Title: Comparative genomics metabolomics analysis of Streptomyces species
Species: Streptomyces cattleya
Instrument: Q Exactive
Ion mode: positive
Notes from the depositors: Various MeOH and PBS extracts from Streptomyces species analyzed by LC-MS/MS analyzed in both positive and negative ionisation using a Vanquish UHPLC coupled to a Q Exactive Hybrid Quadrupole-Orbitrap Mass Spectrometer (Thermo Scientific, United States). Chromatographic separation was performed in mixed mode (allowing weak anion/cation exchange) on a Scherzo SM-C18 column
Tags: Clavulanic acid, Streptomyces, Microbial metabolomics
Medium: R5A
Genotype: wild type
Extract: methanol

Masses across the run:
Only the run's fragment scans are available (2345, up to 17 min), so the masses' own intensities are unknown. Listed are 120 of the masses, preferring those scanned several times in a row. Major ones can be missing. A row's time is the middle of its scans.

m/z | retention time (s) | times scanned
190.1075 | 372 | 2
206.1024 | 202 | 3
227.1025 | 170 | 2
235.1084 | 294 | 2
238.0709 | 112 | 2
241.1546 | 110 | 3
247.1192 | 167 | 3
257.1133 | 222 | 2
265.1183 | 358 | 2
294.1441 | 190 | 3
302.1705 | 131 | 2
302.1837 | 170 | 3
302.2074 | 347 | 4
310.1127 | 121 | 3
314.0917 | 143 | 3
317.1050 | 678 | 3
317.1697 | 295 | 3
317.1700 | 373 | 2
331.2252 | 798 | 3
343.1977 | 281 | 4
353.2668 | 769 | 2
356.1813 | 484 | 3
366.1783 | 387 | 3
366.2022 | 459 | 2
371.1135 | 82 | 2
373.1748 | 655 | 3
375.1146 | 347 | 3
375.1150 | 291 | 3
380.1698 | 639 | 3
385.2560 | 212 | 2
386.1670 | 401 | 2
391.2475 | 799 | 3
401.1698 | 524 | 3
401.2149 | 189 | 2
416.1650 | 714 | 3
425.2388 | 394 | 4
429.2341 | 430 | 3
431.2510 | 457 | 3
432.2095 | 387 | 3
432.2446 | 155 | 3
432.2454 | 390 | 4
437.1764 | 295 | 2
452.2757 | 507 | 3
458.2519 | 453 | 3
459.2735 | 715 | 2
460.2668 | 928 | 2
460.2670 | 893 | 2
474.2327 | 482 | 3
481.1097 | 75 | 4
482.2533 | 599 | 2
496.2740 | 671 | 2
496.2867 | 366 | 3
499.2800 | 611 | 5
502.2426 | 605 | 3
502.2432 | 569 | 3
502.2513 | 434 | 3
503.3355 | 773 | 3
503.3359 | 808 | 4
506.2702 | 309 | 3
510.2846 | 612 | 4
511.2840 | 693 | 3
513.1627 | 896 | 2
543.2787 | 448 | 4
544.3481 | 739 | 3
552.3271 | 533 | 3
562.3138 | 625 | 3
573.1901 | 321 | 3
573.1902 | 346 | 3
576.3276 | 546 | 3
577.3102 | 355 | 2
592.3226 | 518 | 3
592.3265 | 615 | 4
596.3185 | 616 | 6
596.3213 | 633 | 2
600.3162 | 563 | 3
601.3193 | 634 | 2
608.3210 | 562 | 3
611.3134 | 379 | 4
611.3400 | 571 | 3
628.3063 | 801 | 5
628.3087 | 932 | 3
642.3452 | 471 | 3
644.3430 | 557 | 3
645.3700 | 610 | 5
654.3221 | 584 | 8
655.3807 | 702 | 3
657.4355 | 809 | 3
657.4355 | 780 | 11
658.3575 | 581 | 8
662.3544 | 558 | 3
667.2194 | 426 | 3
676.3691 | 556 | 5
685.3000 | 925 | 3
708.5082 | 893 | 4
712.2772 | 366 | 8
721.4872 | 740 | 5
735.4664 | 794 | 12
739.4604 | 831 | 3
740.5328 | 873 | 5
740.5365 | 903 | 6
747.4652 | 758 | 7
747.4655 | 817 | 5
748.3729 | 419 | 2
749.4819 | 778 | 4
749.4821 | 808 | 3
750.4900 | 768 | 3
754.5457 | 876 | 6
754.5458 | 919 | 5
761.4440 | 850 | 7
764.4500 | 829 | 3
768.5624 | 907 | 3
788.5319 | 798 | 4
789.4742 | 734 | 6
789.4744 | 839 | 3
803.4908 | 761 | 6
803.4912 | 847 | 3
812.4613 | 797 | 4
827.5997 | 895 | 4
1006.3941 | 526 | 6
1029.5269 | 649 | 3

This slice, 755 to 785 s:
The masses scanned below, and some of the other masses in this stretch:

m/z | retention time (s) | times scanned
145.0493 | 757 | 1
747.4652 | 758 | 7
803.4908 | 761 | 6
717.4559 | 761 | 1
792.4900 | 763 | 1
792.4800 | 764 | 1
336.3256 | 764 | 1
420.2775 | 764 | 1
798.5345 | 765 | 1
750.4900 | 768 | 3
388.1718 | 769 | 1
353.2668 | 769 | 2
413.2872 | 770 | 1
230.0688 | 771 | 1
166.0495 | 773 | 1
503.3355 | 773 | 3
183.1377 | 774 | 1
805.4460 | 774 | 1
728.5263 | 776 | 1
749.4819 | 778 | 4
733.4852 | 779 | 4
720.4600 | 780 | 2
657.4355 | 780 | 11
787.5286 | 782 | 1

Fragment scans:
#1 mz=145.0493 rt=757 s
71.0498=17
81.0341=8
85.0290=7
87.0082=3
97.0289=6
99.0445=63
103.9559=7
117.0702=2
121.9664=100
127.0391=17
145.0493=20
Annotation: Ion formula C6H9O4+; adduct and structure open.

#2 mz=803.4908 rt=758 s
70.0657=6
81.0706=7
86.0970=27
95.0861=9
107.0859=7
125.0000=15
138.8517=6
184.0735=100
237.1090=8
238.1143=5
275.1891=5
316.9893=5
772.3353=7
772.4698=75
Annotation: By mass alone: 107.0859 C8H11+, 95.0861 C7H11+, 86.0970 C5H12N+, 70.0657 C4H8N+. Formula: undetermined. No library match.

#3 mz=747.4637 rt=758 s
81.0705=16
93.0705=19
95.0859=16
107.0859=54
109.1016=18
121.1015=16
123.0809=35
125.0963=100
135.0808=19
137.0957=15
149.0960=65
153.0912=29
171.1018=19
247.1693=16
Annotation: Tentatively Nigericin, COC1CC(CC2CCC(C)C(C(C)C(=O)O)O2)OC2(OC(C)(C3CCC(C)(C4OC(C5OC(O)(CO)C(C)CC5C)CC4C)O3)CC2C)C1C or a related isomer (C40H68O11, [M+Na]+). Another ion of the same compound would help confirm this.
Annotated peaks: m/z 247.1693 C16H23O2+ | m/z 171.1018 C9H15O3+ | m/z 153.0912 C9H13O2+ | m/z 149.0960 C10H13O+ | m/z 137.0957 C9H13O+ | m/z 135.0808 C9H11O+ | m/z 125.0963 C8H13O+ | m/z 123.0809 C8H11O+ | m/z 121.1015 C9H13+ | m/z 109.1016 C8H13+ | m/z 107.0859 C8H11+ | m/z 95.0859 C7H11+ | m/z 93.0705 C7H9+ | m/z 81.0705 C6H9+

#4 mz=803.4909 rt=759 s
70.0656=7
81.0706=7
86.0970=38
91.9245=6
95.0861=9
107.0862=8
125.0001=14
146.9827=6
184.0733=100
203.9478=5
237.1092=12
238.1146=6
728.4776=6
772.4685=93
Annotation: By mass alone: 95.0861 C7H11+, 86.0970 C5H12N+, 70.0656 C4H8N+. Formula: undetermined. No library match.

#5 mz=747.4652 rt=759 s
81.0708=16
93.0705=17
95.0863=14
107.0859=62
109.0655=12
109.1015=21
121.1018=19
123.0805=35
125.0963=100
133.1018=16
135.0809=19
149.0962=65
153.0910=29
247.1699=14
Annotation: [M+Na]+ of C40H68O11; probably Nigericin, COC1CC(CC2CCC(C)C(C(C)C(=O)O)O2)OC2(OC(C)(C3CCC(C)(C4OC(C5OC(O)(CO)C(C)CC5C)CC4C)O3)CC2C)C1C or a near isomer. Another ion of the same compound would help confirm this.
Annotated peaks: m/z 247.1699 C16H23O2+ | m/z 153.0910 C9H13O2+ | m/z 149.0962 C10H13O+ | m/z 135.0809 C9H11O+ | m/z 133.1018 C10H13+ | m/z 125.0963 C8H13O+ | m/z 123.0805 C8H11O+ | m/z 121.1018 C9H13+ | m/z 109.1015 C8H13+ | m/z 109.0655 C7H9O+ | m/z 107.0859 C8H11+ | m/z 95.0863 C7H11+ | m/z 93.0705 C7H9+ | m/z 81.0708 C6H9+

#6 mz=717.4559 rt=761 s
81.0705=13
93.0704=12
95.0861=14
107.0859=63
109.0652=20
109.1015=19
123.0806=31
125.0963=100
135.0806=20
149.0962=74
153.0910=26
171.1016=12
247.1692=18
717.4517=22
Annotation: Ion formula C41H65O10+; adduct and structure open.
Annotated peaks: m/z 717.4517 precursor | m/z 247.1692 C16H23O2+ | m/z 171.1016 C9H15O3+ | m/z 153.0910 C9H13O2+ | m/z 149.0962 C10H13O+ | m/z 135.0806 C9H11O+ | m/z 125.0963 C8H13O+ | m/z 123.0806 C8H11O+ | m/z 109.1015 C8H13+ | m/z 109.0652 C7H9O+ | m/z 107.0859 C8H11+ | m/z 95.0861 C7H11+ | m/z 93.0704 C7H9+ | m/z 81.0705 C6H9+

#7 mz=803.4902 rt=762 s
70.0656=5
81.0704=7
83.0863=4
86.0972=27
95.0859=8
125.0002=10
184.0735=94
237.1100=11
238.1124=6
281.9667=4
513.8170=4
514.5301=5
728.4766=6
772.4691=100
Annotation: By mass alone: 95.0859 C7H11+, 81.0704 C6H9+, 70.0656 C4H8N+. Formula: undetermined. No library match.

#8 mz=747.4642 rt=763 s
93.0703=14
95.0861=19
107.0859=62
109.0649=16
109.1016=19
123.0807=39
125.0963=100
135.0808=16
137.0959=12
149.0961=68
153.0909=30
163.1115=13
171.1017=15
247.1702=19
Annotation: [M+Na]+ of C40H68O11; probably Nigericin, COC1CC(CC2CCC(C)C(C(C)C(=O)O)O2)OC2(OC(C)(C3CCC(C)(C4OC(C5OC(O)(CO)C(C)CC5C)CC4C)O3)CC2C)C1C or a near isomer. Another ion of the same compound would help confirm this.
Annotated peaks: m/z 247.1702 C16H23O2+ | m/z 171.1017 C9H15O3+ | m/z 163.1115 C11H15O+ | m/z 153.0909 C9H13O2+ | m/z 149.0961 C10H13O+ | m/z 137.0959 C9H13O+ | m/z 135.0808 C9H11O+ | m/z 125.0963 C8H13O+ | m/z 123.0807 C8H11O+ | m/z 109.1016 C8H13+ | m/z 109.0649 C7H9O+ | m/z 107.0859 C8H11+ | m/z 95.0861 C7H11+ | m/z 93.0703 C7H9+

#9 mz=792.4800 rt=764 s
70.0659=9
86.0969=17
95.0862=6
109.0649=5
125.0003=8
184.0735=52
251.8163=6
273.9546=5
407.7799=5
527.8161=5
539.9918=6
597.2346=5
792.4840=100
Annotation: A weak lead: PS 37:7, C43H70NO10P, [M+H]+.
Annotated peaks: m/z 792.4840 precursor | m/z 184.0735 C5H15NO4P+ | m/z 125.0003 C2H6O4P+ | m/z 109.0649 C7H9O+ | m/z 95.0862 C7H11+ | m/z 86.0969 C5H12N+ | m/z 70.0659 C4H8N+

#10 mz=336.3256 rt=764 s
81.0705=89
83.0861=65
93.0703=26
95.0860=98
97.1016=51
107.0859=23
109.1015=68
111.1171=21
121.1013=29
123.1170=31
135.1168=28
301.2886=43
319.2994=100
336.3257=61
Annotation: C22H42NO+; most likely C22H41NO as [M+H]+. No structure assigned.
Annotated peaks: m/z 336.3257 precursor | m/z 319.2994 C22H39O+ (NH3 lost) | m/z 301.2886 C22H37+ (H2O + NH3 lost) | m/z 135.1168 C10H15+ | m/z 123.1170 C9H15+ | m/z 121.1013 C9H13+ | m/z 111.1171 C8H15+ | m/z 109.1015 C8H13+ | m/z 107.0859 C8H11+ | m/z 97.1016 C7H13+ | m/z 95.0860 C7H11+ | m/z 93.0703 C7H9+ | m/z 83.0861 C6H11+ | m/z 81.0705 C6H9+

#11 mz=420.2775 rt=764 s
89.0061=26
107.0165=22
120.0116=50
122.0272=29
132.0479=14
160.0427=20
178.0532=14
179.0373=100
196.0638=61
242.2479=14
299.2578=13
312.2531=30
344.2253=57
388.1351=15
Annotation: C21H42NO5S+; most likely C21H41NO5S as [M+H]+. No structure assigned. Likely class: Carboxylic acids and derivatives.
Candidates for C21H41NO5S [M+H]+, with the chance of each: 0.23 CCCCCCCCCCCCCCC(=O)NC(CSCC(O)CO)C(=O)O (in silico) | 0.77 not listed
Annotated peaks: m/z 344.2253 C18H34NO3S+ (C3H8O2 lost) | m/z 312.2531 C18H34NO3+ | m/z 299.2578 C18H35O3+ | m/z 242.2479 C15H32NO+ | m/z 196.0638 C6H14NO4S+ | m/z 179.0373 C6H11O4S+ | m/z 178.0532 C6H12NO3S+ | m/z 160.0427 C6H10NO2S+ | m/z 132.0479 C5H10NOS+ | m/z 122.0272 C3H8NO2S+ | m/z 120.0116 C3H6NO2S+ | m/z 107.0165 C3H7O2S+ | m/z 89.0061 C3H5OS+

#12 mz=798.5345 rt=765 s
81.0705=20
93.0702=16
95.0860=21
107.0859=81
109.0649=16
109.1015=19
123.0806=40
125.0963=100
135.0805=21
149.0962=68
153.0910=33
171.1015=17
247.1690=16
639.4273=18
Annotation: Tentatively CCC(=O)OC1(CO)OC(C2CC(C)C(C3(C)CCC(C4(C)CC(C)C5(OC(CC6CCC(C)C(C(C)C(=O)O)O6)CC(OC)C5C)O4)O3)O2)C(C)CC1C or a related isomer (C43H72O12, [M+NH4]+).
Annotated peaks: m/z 247.1690 C16H23O2+ | m/z 171.1015 C9H15O3+ | m/z 153.0910 C9H13O2+ | m/z 149.0962 C10H13O+ | m/z 135.0805 C9H11O+ | m/z 125.0963 C8H13O+ | m/z 123.0806 C8H11O+ | m/z 109.1015 C8H13+ | m/z 109.0649 C7H9O+ | m/z 107.0859 C8H11+ | m/z 95.0860 C7H11+ | m/z 93.0702 C7H9+ | m/z 81.0705 C6H9+

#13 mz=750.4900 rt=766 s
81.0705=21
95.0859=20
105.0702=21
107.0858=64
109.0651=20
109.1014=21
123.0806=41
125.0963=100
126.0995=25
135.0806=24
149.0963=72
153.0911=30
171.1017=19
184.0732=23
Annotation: By mass alone: 171.1017 C9H15O3+, 149.0963 C10H13O+, 135.0806 C9H11O+, 125.0963 C8H13O+, 123.0806 C8H11O+, 109.1014 C8H13+, 109.0651 C7H9O+, 107.0858 C8H11+, 105.0702 C8H9+, 95.0859 C7H11+, 81.0705 C6H9+. Formula: undetermined. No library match.

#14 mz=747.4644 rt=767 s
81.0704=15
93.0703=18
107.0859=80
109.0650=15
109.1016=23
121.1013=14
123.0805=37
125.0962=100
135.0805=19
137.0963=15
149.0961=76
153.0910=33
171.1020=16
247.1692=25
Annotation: [M+Na]+ of C40H68O11; probably Nigericin, COC1CC(CC2CCC(C)C(C(C)C(=O)O)O2)OC2(OC(C)(C3CCC(C)(C4OC(C5OC(O)(CO)C(C)CC5C)CC4C)O3)CC2C)C1C or a near isomer. Another ion of the same compound would help confirm this.
Annotated peaks: m/z 247.1692 C16H23O2+ | m/z 171.1020 C9H15O3+ | m/z 153.0910 C9H13O2+ | m/z 149.0961 C10H13O+ | m/z 137.0963 C9H13O+ | m/z 135.0805 C9H11O+ | m/z 125.0962 C8H13O+ | m/z 123.0805 C8H11O+ | m/z 121.1013 C9H13+ | m/z 109.1016 C8H13+ | m/z 109.0650 C7H9O+ | m/z 107.0859 C8H11+ | m/z 93.0703 C7H9+ | m/z 81.0704 C6H9+

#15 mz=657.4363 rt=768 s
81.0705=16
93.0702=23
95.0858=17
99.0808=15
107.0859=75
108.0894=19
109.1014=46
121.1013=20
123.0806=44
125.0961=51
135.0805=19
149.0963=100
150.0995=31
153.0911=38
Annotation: By mass alone: 149.0963 C10H13O+, 135.0805 C9H11O+, 125.0961 C8H13O+, 123.0806 C8H11O+, 121.1013 C9H13+, 109.1014 C8H13+, 107.0859 C8H11+, 99.0808 C6H11O+, 95.0858 C7H11+, 93.0702 C7H9+, 81.0705 C6H9+. Formula: undetermined. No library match.

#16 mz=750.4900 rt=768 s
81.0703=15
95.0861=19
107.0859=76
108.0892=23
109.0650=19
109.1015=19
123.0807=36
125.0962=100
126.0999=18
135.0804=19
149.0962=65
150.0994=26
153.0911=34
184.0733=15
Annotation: By mass alone: 149.0962 C10H13O+, 135.0804 C9H11O+, 125.0962 C8H13O+, 123.0807 C8H11O+, 109.1015 C8H13+, 109.0650 C7H9O+, 107.0859 C8H11+, 95.0861 C7H11+, 81.0703 C6H9+. Ranked ion formulas (unconfirmed): C38H73NO11P+ 0.09. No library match.

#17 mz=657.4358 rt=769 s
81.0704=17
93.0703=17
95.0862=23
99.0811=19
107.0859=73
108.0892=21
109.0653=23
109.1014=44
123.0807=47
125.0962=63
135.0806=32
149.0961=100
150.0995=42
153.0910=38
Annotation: By mass alone: 149.0961 C10H13O+, 135.0806 C9H11O+, 125.0962 C8H13O+, 123.0807 C8H11O+, 109.1014 C8H13+, 109.0653 C7H9O+, 107.0859 C8H11+, 99.0811 C6H11O+, 93.0703 C7H9+, 81.0704 C6H9+. Formula: undetermined. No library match.

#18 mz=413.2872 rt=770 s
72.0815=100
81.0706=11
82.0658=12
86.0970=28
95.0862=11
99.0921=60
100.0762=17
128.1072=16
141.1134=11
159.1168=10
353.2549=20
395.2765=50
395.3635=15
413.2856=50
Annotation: Tentatively Leupeptin analogue LVR (or VLR), CC(=O)NC(CC(C)C)C(=O)NC(C(=O)NC(C=O)CCCN=C(N)N)C(C)C or a related isomer (C19H36N6O4, [M+H]+). Likely class: Carboxylic acids and derivatives.
Annotated peaks: m/z 413.2856 precursor | m/z 395.2765 C19H35N6O3+ (H2O lost) | m/z 353.2549 C18H33N4O3+ (CH4N2O lost) | m/z 159.1168 C12H15+ | m/z 141.1134 C6H13N4+ | m/z 128.1072 C7H14NO+ | m/z 100.0762 C5H10NO+ | m/z 99.0921 C5H11N2+ | m/z 95.0862 C7H11+ | m/z 86.0970 C5H12N+ | m/z 82.0658 C5H8N+ | m/z 81.0706 C6H9+ | m/z 72.0815 C4H10N+

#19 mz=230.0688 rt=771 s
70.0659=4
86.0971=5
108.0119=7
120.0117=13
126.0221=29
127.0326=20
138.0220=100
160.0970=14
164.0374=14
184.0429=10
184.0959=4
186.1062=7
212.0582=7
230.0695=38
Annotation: [M+H]+ of C6H15NO6S; probably TES, O=S(=O)(O)CCNC(CO)(CO)CO or a near isomer. Likely class: Organic sulfonic acids and derivatives.
Candidates for C6H15NO6S [M+H]+, with the chance of each: 0.45 TES, O=S(=O)(O)CCNC(CO)(CO)CO | 0.55 not listed
Annotated peaks: m/z 230.0695 precursor | m/z 212.0582 C6H14NO5S+ (H2O lost) | m/z 164.0374 C5H10NO3S+ | m/z 138.0220 C3H8NO3S+ (C3H8O3 lost) | m/z 126.0221 C2H8NO3S+ | m/z 120.0117 C3H6NO2S+ | m/z 108.0119 C2H6NO2S+ | m/z 86.0971 C5H12N+ | m/z 70.0659 C4H8N+

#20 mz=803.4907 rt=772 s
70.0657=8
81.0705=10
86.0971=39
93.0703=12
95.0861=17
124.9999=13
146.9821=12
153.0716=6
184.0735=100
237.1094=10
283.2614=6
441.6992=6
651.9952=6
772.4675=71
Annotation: Appears at about the same time as scan 12, and the two masses fit one molecule, C43H72O12, as [M+NH4]+ there and [M+Na]+ here. From this scan alone: By mass alone: 95.0861 C7H11+, 93.0703 C7H9+, 81.0705 C6H9+, 70.0657 C4H8N+. Formula: undetermined. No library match.

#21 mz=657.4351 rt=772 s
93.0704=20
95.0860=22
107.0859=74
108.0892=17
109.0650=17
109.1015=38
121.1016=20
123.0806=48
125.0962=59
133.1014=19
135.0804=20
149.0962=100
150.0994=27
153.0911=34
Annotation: Tentatively C=CC=CCCC1OC2CCC3(C)OC4C(O)CC5(C)OC(CCC=C(C)C(C)=CC=O)C(C)CC5OC4CC3OC2CCC1(C)O or a related isomer (C39H60O8, [M+H]+).
Candidates for C39H60O8 [M+H]+, with the chance of each: 0.17 C=CC=CCCC1OC2CCC3(C)OC4C(O)CC5(C)OC(CCC=C(C)C(C)=CC=O)C(C)CC5OC4CC3OC2CCC1(C)O | 0.10 C=CC=CCCC1CC(C)(O)CC2OC3CC4OC5CC(C)C(CCC=C(C)C(C)=CC=O)OC5(C)CC(O)C4OC3(C)CCC2O1 | 0.73 not listed
Annotated peaks: m/z 153.0911 C9H13O2+ | m/z 149.0962 C10H13O+ | m/z 135.0804 C9H11O+ | m/z 133.1014 C10H13+ | m/z 125.0962 C8H13O+ | m/z 123.0806 C8H11O+ | m/z 121.1016 C9H13+ | m/z 109.1015 C8H13+ | m/z 109.0650 C7H9O+ | m/z 107.0859 C8H11+ | m/z 95.0860 C7H11+ | m/z 93.0704 C7H9+

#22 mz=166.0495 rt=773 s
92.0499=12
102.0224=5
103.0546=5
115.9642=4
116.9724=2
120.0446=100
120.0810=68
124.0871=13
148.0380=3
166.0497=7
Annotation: C8H8NO3+; most likely C8H7NO3 as [M+H]+. No structure assigned.
Annotated peaks: m/z 166.0497 precursor | m/z 120.0446 C7H6NO+ (CH2O2 lost) | m/z 92.0499 C6H6N+ (C2H2O3 lost)

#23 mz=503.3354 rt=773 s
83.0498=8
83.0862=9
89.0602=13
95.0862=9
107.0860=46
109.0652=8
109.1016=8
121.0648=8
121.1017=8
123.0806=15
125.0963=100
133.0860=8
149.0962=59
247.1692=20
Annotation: Tentative composition C30H47O6+. A better scan would help confirm this.
Annotated peaks: m/z 247.1692 C16H23O2+ | m/z 149.0962 C10H13O+ | m/z 125.0963 C8H13O+ | m/z 123.0806 C8H11O+ | m/z 121.1017 C9H13+ | m/z 121.0648 C8H9O+ | m/z 109.1016 C8H13+ | m/z 109.0652 C7H9O+ | m/z 107.0860 C8H11+ | m/z 95.0862 C7H11+ | m/z 83.0862 C6H11+ | m/z 83.0498 C5H7O+

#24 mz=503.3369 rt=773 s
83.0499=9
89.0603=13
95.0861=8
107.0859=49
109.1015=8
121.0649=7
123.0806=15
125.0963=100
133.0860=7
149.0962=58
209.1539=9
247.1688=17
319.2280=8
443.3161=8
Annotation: Tentative composition C30H47O6+. A better scan would help confirm this.
Annotated peaks: m/z 443.3161 C28H43O4+ (C2H4O2 lost) | m/z 319.2280 C20H31O3+ | m/z 247.1688 C16H23O2+ | m/z 209.1539 C13H21O2+ | m/z 149.0962 C10H13O+ | m/z 125.0963 C8H13O+ | m/z 123.0806 C8H11O+ | m/z 121.0649 C8H9O+ | m/z 109.1015 C8H13+ | m/z 107.0859 C8H11+ | m/z 95.0861 C7H11+ | m/z 83.0499 C5H7O+

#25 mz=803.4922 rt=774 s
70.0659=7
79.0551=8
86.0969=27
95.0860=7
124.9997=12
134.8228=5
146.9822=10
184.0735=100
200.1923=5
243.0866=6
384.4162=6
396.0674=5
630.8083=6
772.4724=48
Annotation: Elutes with scan 12, and the two masses fit one molecule, C43H72O12, as [M+NH4]+ there and [M+Na]+ here. Without that clue: By mass alone: 95.0860 C7H11+, 86.0969 C5H12N+. Formula: undetermined. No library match.

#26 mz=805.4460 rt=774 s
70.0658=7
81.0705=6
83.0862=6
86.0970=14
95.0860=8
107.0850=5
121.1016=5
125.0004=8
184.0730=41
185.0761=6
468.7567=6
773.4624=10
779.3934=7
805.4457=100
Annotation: By mass alone: 121.1016 C9H13+, 95.0860 C7H11+, 86.0970 C5H12N+, 81.0705 C6H9+. Formula: undetermined. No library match.

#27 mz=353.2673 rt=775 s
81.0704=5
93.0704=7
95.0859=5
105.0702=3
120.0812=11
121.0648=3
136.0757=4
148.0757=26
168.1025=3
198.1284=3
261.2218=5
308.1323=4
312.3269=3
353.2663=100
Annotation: By mass alone: 136.0757 C8H10NO+, 121.0648 C8H9O+, 120.0812 C8H10N+, 105.0702 C8H9+, 95.0859 C7H11+, 93.0704 C7H9+, 81.0704 C6H9+. Possible markers: 120.0812 (phenylalanine immonium). Formula: undetermined. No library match.

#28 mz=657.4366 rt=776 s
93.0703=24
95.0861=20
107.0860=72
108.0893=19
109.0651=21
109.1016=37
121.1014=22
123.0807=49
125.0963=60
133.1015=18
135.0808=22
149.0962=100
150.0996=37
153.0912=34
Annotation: Tentatively C=CC=CCCC1OC2CCC3(C)OC4C(O)CC5(C)OC(CCC=C(C)C(C)=CC=O)C(C)CC5OC4CC3OC2CCC1(C)O or a related isomer (C39H60O8, [M+H]+).
Candidates for C39H60O8 [M+H]+, with the chance of each: 0.17 C=CC=CCCC1OC2CCC3(C)OC4C(O)CC5(C)OC(CCC=C(C)C(C)=CC=O)C(C)CC5OC4CC3OC2CCC1(C)O | 0.10 C=CC=CCCC1CC(C)(O)CC2OC3CC4OC5CC(C)C(CCC=C(C)C(C)=CC=O)OC5(C)CC(O)C4OC3(C)CCC2O1 | 0.73 not listed
Annotated peaks: m/z 153.0912 C9H13O2+ | m/z 149.0962 C10H13O+ | m/z 135.0808 C9H11O+ | m/z 133.1015 C10H13+ | m/z 125.0963 C8H13O+ | m/z 123.0807 C8H11O+ | m/z 121.1014 C9H13+ | m/z 109.1016 C8H13+ | m/z 109.0651 C7H9O+ | m/z 107.0860 C8H11+ | m/z 95.0861 C7H11+ | m/z 93.0703 C7H9+

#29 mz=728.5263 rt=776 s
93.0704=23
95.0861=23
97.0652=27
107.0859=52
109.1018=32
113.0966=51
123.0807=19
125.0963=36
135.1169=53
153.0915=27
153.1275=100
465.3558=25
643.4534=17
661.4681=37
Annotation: By mass alone: 153.1275 C10H17O+, 153.0915 C9H13O2+, 135.1169 C10H15+, 125.0963 C8H13O+, 123.0807 C8H11O+, 113.0966 C7H13O+, 109.1018 C8H13+, 107.0859 C8H11+, 97.0652 C6H9O+, 95.0861 C7H11+, 93.0704 C7H9+. Ranked ion formulas (unconfirmed): C38H75NNaO10+ 0.13. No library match.

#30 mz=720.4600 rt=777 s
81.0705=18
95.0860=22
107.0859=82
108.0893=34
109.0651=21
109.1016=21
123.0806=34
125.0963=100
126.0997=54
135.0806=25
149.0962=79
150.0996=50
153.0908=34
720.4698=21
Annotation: By mass alone: 149.0962 C10H13O+, 135.0806 C9H11O+, 125.0963 C8H13O+, 123.0806 C8H11O+, 109.1016 C8H13+, 109.0651 C7H9O+, 107.0859 C8H11+, 95.0860 C7H11+, 81.0705 C6H9+. Formula: undetermined. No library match.

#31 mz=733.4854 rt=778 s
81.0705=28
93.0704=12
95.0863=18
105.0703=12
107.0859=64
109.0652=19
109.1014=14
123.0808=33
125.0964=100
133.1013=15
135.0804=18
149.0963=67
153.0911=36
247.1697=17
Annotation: By mass alone: 149.0963 C10H13O+, 135.0804 C9H11O+, 133.1013 C10H13+, 125.0964 C8H13O+, 123.0808 C8H11O+, 109.1014 C8H13+, 109.0652 C7H9O+, 107.0859 C8H11+, 105.0703 C8H9+, 93.0704 C7H9+. Ranked ion formulas (unconfirmed): C35H74O13P+ 0.12; C40H70NaO10+ 0.09. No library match.

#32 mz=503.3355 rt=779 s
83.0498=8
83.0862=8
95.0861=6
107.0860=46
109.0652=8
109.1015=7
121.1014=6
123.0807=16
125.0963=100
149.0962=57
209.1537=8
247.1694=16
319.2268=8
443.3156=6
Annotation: Tentative composition C30H47O6+. A better scan would help confirm this.
Annotated peaks: m/z 443.3156 C28H43O4+ (C2H4O2 lost) | m/z 319.2268 C20H31O3+ | m/z 247.1694 C16H23O2+ | m/z 209.1537 C13H21O2+ | m/z 149.0962 C10H13O+ | m/z 125.0963 C8H13O+ | m/z 123.0807 C8H11O+ | m/z 121.1014 C9H13+ | m/z 109.1015 C8H13+ | m/z 109.0652 C7H9O+ | m/z 107.0860 C8H11+ | m/z 95.0861 C7H11+ | m/z 83.0862 C6H11+ | m/z 83.0498 C5H7O+

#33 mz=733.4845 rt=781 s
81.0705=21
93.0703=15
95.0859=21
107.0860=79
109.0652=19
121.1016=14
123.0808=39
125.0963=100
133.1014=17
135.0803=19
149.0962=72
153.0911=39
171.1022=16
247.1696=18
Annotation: By mass alone: 171.1022 C9H15O3+, 149.0962 C10H13O+, 135.0803 C9H11O+, 133.1014 C10H13+, 125.0963 C8H13O+, 123.0808 C8H11O+, 121.1016 C9H13+, 109.0652 C7H9O+, 107.0860 C8H11+, 95.0859 C7H11+, 93.0703 C7H9+, 81.0705 C6H9+. Ranked ion formulas (unconfirmed): C37H69N2O12+ 0.38; C40H70NaO10+ 0.11. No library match.

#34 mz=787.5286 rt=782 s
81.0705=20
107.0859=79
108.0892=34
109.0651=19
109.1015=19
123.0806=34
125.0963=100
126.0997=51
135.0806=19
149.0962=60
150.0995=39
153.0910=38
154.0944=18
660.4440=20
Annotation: By mass alone: 149.0962 C10H13O+, 135.0806 C9H11O+, 125.0963 C8H13O+, 123.0806 C8H11O+, 109.1015 C8H13+, 109.0651 C7H9O+, 107.0859 C8H11+, 81.0705 C6H9+. Formula: undetermined. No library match.

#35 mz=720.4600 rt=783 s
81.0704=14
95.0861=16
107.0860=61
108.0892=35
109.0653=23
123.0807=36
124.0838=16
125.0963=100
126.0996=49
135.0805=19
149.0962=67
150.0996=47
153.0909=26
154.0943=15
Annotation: By mass alone: 149.0962 C10H13O+, 135.0805 C9H11O+, 125.0963 C8H13O+, 123.0807 C8H11O+, 109.0653 C7H9O+, 107.0860 C8H11+, 95.0861 C7H11+, 81.0704 C6H9+. Formula: undetermined. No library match.

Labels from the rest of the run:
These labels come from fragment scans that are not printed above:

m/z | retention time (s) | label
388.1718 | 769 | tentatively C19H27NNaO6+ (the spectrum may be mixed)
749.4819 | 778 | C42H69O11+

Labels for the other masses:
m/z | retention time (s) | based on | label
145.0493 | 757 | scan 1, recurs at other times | probably C6H9O4+ (perhaps background, or a peak's tail)
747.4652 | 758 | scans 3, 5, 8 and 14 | likely Nigericin or an isomer, C40H68O11 [M+Na]+
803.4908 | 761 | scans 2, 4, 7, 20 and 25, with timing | probably [M+Na]+ of the molecule that gives 798.5345 (C43H72O12)
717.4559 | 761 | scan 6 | C41H65O10+
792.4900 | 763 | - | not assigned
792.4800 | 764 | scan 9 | tentatively PS 37:7, C43H70NO10P [M+H]+
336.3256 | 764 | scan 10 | probably C22H41NO [M+H]+
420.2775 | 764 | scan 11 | probably C21H41NO5S [M+H]+
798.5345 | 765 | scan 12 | tentatively CCC(=O)OC1(CO)OC(C2CC(C)C(C3(C)CCC(C4(C)CC(C)C5(OC(CC6CCC(C)C(C(C)C(=O)O)O6)CC(OC)C5C)O4)O3)O2)C(C)CC1C or an isomer, C43H72O12 [M+NH4]+
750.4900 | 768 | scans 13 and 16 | not assigned
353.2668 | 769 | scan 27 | not assigned
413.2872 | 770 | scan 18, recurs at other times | tentatively Leupeptin analogue LVR (or VLR) or an isomer, C19H36N6O4 [M+H]+ (perhaps background, or a peak's tail)
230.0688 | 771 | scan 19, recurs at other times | likely TES or an isomer, C6H15NO6S [M+H]+, usually a lab contaminant (perhaps background, or a peak's tail)
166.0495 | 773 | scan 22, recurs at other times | probably C8H7NO3 [M+H]+ (perhaps background, or a peak's tail)
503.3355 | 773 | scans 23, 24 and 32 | tentatively C30H47O6+
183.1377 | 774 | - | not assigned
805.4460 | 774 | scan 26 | not assigned
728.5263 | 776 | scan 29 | not assigned
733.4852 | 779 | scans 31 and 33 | not assigned
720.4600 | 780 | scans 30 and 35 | not assigned
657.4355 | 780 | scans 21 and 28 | tentatively C=CC=CCCC1OC2CCC3(C)OC4C(O)CC5(C)OC(CCC=C(C)C(C)=CC=O)C(C)CC5OC4CC3OC2CCC1(C)O or an isomer, C39H60O8 [M+H]+
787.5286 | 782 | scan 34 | not assigned

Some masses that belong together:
- At 765 s, 2 masses probably come from one molecule, tentatively CCC(=O)OC1(CO)OC(C2CC(C)C(C3(C)CCC(C4(C)CC(C)C5(OC(CC6CCC(C)C(C(C)C(=O)O)O6)CC(OC)C5C)O4)O3)O2)C(C)CC1C or an isomer (C43H72O12): 798.5345 [M+NH4]+ and 803.4908 [M+Na]+.